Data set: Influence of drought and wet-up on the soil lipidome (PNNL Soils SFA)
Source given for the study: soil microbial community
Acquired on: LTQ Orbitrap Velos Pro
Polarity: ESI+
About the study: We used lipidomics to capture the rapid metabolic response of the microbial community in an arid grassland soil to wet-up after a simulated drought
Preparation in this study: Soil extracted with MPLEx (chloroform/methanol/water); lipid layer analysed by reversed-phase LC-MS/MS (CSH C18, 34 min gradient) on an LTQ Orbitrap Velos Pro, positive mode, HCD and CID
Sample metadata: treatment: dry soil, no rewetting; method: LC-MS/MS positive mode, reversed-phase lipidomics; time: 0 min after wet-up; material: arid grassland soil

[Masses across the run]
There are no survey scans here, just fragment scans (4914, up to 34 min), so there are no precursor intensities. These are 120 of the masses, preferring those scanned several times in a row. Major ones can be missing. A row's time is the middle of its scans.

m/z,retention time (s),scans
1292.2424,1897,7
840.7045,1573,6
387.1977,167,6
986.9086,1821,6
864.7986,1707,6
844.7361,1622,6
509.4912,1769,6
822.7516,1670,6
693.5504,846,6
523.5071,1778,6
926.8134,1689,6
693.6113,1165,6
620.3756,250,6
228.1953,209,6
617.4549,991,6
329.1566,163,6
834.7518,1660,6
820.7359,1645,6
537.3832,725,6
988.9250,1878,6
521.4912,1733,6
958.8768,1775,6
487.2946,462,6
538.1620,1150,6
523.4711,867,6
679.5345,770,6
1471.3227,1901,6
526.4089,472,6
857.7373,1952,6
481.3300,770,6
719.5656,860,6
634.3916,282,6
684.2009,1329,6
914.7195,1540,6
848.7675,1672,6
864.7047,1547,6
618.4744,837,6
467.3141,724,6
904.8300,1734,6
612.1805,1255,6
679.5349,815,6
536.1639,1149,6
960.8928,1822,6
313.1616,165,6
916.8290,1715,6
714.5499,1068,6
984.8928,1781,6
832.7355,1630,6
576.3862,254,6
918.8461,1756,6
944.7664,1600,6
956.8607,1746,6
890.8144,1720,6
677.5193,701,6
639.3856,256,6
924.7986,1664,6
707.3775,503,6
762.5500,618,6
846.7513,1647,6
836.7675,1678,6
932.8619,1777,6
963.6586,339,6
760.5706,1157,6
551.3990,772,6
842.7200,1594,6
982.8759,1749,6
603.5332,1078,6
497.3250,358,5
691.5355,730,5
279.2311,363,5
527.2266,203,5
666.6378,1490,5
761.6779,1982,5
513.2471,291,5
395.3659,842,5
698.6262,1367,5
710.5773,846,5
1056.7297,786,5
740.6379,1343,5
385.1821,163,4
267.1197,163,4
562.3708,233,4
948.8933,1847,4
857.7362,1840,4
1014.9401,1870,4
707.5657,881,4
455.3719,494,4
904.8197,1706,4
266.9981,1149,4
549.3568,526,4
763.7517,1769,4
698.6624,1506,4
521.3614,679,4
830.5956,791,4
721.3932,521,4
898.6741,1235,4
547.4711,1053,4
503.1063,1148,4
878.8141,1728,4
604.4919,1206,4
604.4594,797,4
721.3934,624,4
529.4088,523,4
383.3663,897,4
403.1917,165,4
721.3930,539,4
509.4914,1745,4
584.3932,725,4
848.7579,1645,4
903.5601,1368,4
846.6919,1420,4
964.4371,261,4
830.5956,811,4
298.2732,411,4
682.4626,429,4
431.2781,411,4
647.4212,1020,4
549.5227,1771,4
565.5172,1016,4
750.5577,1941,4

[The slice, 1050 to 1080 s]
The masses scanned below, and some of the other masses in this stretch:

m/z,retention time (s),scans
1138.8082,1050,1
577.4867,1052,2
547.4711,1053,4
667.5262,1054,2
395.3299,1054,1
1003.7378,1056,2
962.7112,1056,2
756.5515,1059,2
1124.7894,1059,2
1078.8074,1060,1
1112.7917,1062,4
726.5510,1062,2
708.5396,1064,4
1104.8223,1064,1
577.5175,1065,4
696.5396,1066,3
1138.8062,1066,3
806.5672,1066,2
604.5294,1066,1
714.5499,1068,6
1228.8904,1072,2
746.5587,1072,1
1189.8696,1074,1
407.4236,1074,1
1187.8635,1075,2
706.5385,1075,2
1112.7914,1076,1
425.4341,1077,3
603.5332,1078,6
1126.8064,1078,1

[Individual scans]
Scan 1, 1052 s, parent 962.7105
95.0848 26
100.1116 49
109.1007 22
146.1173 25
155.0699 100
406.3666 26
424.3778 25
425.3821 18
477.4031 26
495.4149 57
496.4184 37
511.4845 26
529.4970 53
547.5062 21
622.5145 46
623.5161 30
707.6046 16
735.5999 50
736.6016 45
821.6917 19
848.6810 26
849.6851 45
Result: Mass differences fit C2H8NO4P to 821.6917. By mass alone: 155.0699 C8H11O3+, 146.1173 C7H16NO2+, 109.1007 C8H13+, 100.1116 C6H14N+, 95.0848 C7H11+.

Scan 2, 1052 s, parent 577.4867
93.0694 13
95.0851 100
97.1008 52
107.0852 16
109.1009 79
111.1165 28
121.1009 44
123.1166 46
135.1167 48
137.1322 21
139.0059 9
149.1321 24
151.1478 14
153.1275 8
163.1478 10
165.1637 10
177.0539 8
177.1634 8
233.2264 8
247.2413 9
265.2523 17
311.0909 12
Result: By mass alone: 165.1637 C12H21+, 163.1478 C12H19+, 153.1275 C10H17O+, 151.1478 C11H19+, 149.1321 C11H17+, 137.1322 C10H17+, 135.1167 C10H15+, 123.1166 C9H15+, 121.1009 C9H13+, 111.1165 C8H15+, 109.1009 C8H13+, 107.0852 C8H11+, 97.1008 C7H13+, 95.0851 C7H11+, 93.0694 C7H9+.

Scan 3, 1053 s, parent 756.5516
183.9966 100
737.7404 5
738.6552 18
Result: Ion formula probably C42H79NO8P+. A better scan would help confirm this. Much of the strong signal is not assigned to this ion.

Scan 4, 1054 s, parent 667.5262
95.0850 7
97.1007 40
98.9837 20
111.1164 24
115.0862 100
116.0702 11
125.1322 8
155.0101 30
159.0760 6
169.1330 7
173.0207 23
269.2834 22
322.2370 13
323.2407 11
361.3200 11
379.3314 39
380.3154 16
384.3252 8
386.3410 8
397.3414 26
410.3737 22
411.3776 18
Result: Ion formula probably C36H76O8P+.
Peak assignments:
379.3314: C21H48O3P+
269.2834: C18H37O+
173.0207: C3H10O6P+
155.0101: C3H8O5P+
125.1322: C9H17+
111.1164: C8H15+
98.9837: H4O4P+
97.1007: C7H13+
95.0850: C7H11+

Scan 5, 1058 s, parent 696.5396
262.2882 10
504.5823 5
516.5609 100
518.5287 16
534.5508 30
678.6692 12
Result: Likely inorganic or metal-containing ion.

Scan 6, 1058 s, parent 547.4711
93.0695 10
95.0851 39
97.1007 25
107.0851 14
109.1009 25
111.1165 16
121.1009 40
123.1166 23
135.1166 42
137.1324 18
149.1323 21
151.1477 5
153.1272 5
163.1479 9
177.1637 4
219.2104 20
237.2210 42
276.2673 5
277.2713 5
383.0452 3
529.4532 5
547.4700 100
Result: C35H63O4+; most likely C35H64O5 as [M+H-H2O]+. No structure assigned. Likely class: Glycerolipids.
Peak assignments:
547.4700: C35H63O4+ (precursor)
237.2210: C16H29O+
219.2104: C16H27+
177.1637: C13H21+
163.1479: C12H19+
153.1272: C10H17O+
151.1477: C11H19+
149.1323: C11H17+
137.1324: C10H17+
135.1166: C10H15+
123.1166: C9H15+
121.1009: C9H13+
111.1165: C8H15+
109.1009: C8H13+
107.0851: C8H11+
97.1007: C7H13+
95.0851: C7H11+
93.0695: C7H9+

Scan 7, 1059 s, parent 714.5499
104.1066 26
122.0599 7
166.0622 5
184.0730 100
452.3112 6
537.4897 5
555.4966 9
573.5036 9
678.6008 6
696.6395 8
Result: By mass alone: 122.0599 C7H8NO+, 104.1066 C5H14NO+. Commonly read as 104.1066 (choline), though other structures fit.

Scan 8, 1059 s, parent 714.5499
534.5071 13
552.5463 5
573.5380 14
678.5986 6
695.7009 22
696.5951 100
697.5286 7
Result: Ion formula probably C40H76NO9+. A better scan would help confirm this. Much of the strong signal is not assigned to this ion.

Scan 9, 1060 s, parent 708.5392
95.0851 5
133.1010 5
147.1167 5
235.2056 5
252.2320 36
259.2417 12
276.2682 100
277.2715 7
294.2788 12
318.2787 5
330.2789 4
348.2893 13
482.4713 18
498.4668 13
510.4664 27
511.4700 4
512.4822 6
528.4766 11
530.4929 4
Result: A weak lead: HexCer 35:4;O2, C41H73NO8, [M+H]+.
Peak assignments:
530.4929: C35H64NO2+
528.4766: C35H62NO2+
512.4822: C35H62NO+
510.4664: C35H60NO+
498.4668: C34H60NO+
482.4713: C34H60N+
348.2893: C22H38NO2+
330.2789: C22H36NO+
318.2787: C21H36NO+
294.2788: C19H36NO+
276.2682: C19H34N+
259.2417: C19H31+
252.2320: C16H30NO+
235.2056: C16H27O+
147.1167: C11H15+
133.1010: C10H13+
95.0851: C7H11+

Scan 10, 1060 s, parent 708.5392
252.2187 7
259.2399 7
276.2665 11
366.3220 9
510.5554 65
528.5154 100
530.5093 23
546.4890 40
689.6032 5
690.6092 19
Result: Ion formula probably C41H74NO8+. A better scan would help confirm this.

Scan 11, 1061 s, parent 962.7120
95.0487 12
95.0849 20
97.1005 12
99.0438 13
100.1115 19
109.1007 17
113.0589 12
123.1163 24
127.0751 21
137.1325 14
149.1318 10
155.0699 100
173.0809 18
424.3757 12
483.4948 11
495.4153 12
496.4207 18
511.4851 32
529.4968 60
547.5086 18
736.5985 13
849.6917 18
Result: By mass alone: 155.0699 C8H11O3+, 149.1318 C11H17+, 137.1325 C10H17+, 127.0751 C7H11O2+, 123.1163 C9H15+, 109.1007 C8H13+, 100.1115 C6H14N+, 99.0438 C5H7O2+, 97.1005 C7H13+, 95.0849 C7H11+.

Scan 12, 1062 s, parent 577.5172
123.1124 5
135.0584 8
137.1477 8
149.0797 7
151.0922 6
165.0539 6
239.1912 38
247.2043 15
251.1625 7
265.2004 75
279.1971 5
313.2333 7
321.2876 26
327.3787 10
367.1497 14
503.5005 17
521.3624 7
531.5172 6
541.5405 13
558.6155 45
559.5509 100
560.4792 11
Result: Ion formula probably C37H69O4+. A better scan would help confirm this.

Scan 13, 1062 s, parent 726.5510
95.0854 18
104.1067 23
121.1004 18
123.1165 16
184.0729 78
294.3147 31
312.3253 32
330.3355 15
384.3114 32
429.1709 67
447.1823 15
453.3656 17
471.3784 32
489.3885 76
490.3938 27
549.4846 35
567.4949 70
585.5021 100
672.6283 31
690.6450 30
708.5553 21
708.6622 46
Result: By mass alone: 123.1165 C9H15+, 121.1004 C9H13+, 104.1067 C5H14NO+, 95.0854 C7H11+. Commonly read as 104.1067 (choline), though other structures fit.

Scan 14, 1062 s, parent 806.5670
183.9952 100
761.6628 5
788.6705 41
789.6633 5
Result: Ion formula probably C46H81NO8P+. A better scan would help confirm this.

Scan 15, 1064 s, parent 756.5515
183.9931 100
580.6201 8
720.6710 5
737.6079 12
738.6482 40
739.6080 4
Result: Ion formula C42H79NO8P+; adduct and structure open. A better scan would help confirm this.

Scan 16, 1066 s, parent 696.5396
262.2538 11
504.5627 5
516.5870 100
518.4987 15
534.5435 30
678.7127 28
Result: Ion formula probably C40H74NO8+. Much of the strong signal is not assigned to this ion.

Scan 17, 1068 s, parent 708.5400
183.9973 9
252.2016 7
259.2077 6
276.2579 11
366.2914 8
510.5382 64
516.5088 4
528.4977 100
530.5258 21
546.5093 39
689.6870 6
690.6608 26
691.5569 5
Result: A weak lead: HexCer 35:4;O2, C41H73NO8, [M+H]+. A better scan would help confirm this.
Peak assignments:
546.5093: C32H68NO5+
530.5258: C36H68NO+
528.4977: C32H66NO4+

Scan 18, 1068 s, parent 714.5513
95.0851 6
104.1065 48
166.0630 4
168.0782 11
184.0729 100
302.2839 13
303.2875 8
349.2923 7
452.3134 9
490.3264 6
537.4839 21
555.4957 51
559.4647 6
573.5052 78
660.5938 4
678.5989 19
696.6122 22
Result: By mass alone: 104.1065 C5H14NO+, 95.0851 C7H11+. Commonly read as 104.1065 (choline), though other structures fit.

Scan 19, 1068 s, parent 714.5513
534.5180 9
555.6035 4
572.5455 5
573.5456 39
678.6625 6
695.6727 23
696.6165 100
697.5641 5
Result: Ion formula probably C40H76NO9+. A better scan would help confirm this. Much of the strong signal is not assigned to this ion.

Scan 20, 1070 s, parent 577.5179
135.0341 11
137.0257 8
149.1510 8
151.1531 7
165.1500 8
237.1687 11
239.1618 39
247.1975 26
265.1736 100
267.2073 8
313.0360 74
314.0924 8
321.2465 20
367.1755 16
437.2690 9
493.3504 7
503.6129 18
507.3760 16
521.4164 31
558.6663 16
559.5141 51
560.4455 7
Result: Ion formula C37H69O4+; adduct and structure open. A better scan would help confirm this.

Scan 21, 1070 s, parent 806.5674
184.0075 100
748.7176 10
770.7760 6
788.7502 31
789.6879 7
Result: Ion formula probably C46H81NO8P+. A better scan would help confirm this.

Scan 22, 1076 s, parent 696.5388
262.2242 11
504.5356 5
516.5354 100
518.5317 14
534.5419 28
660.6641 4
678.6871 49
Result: Likely inorganic or metal-containing ion.

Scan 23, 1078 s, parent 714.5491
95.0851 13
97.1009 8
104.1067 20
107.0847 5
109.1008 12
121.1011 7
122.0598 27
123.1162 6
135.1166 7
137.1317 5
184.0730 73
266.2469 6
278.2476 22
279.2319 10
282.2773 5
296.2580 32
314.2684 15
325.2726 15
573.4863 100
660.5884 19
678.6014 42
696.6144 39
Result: By mass alone: 137.1317 C10H17+, 135.1166 C10H15+, 123.1162 C9H15+, 122.0598 C7H8NO+, 121.1011 C9H13+, 109.1008 C8H13+, 107.0847 C8H11+, 104.1067 C5H14NO+, 97.1009 C7H13+, 95.0851 C7H11+. Commonly read as 104.1067 (choline), though other structures fit.

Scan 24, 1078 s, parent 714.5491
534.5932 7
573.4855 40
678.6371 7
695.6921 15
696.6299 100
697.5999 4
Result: Ion formula probably C40H76NO9+. A better scan would help confirm this. Much of the strong signal is not assigned to this ion.

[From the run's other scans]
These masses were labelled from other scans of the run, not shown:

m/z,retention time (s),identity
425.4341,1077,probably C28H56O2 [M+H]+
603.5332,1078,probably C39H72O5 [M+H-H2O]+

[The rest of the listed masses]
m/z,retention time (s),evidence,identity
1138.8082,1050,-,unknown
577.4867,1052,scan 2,unknown
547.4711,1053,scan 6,probably C35H64O5 [M+H-H2O]+
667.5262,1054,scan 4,tentatively C36H76O8P+
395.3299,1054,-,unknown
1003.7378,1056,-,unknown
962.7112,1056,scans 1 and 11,unknown
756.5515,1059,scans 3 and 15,tentatively C42H79NO8P+ (the spectrum may be mixed)
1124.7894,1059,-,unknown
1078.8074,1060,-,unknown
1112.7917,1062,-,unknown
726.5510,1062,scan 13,unknown
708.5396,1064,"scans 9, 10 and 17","tentatively HexCer 35:4;O2, C41H73NO8 [M+H]+"
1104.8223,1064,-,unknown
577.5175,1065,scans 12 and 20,tentatively C37H69O4+
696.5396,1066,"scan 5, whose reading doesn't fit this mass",unknown
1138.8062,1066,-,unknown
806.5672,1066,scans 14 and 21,tentatively C46H81NO8P+
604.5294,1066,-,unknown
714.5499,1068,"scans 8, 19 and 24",tentatively C40H76NO9+ (the spectrum may be mixed)
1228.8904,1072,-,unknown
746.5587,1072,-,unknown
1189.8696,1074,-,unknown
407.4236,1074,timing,probably [M+H-H2O]+ of the molecule that gives 425.4341 (C28H56O2)
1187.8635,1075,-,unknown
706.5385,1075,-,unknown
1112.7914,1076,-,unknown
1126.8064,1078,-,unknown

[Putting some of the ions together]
- At 1077 s, 2 masses probably come from one molecule, C28H56O2: 425.4341 [M+H]+ and 407.4236 [M+H-H2O]+.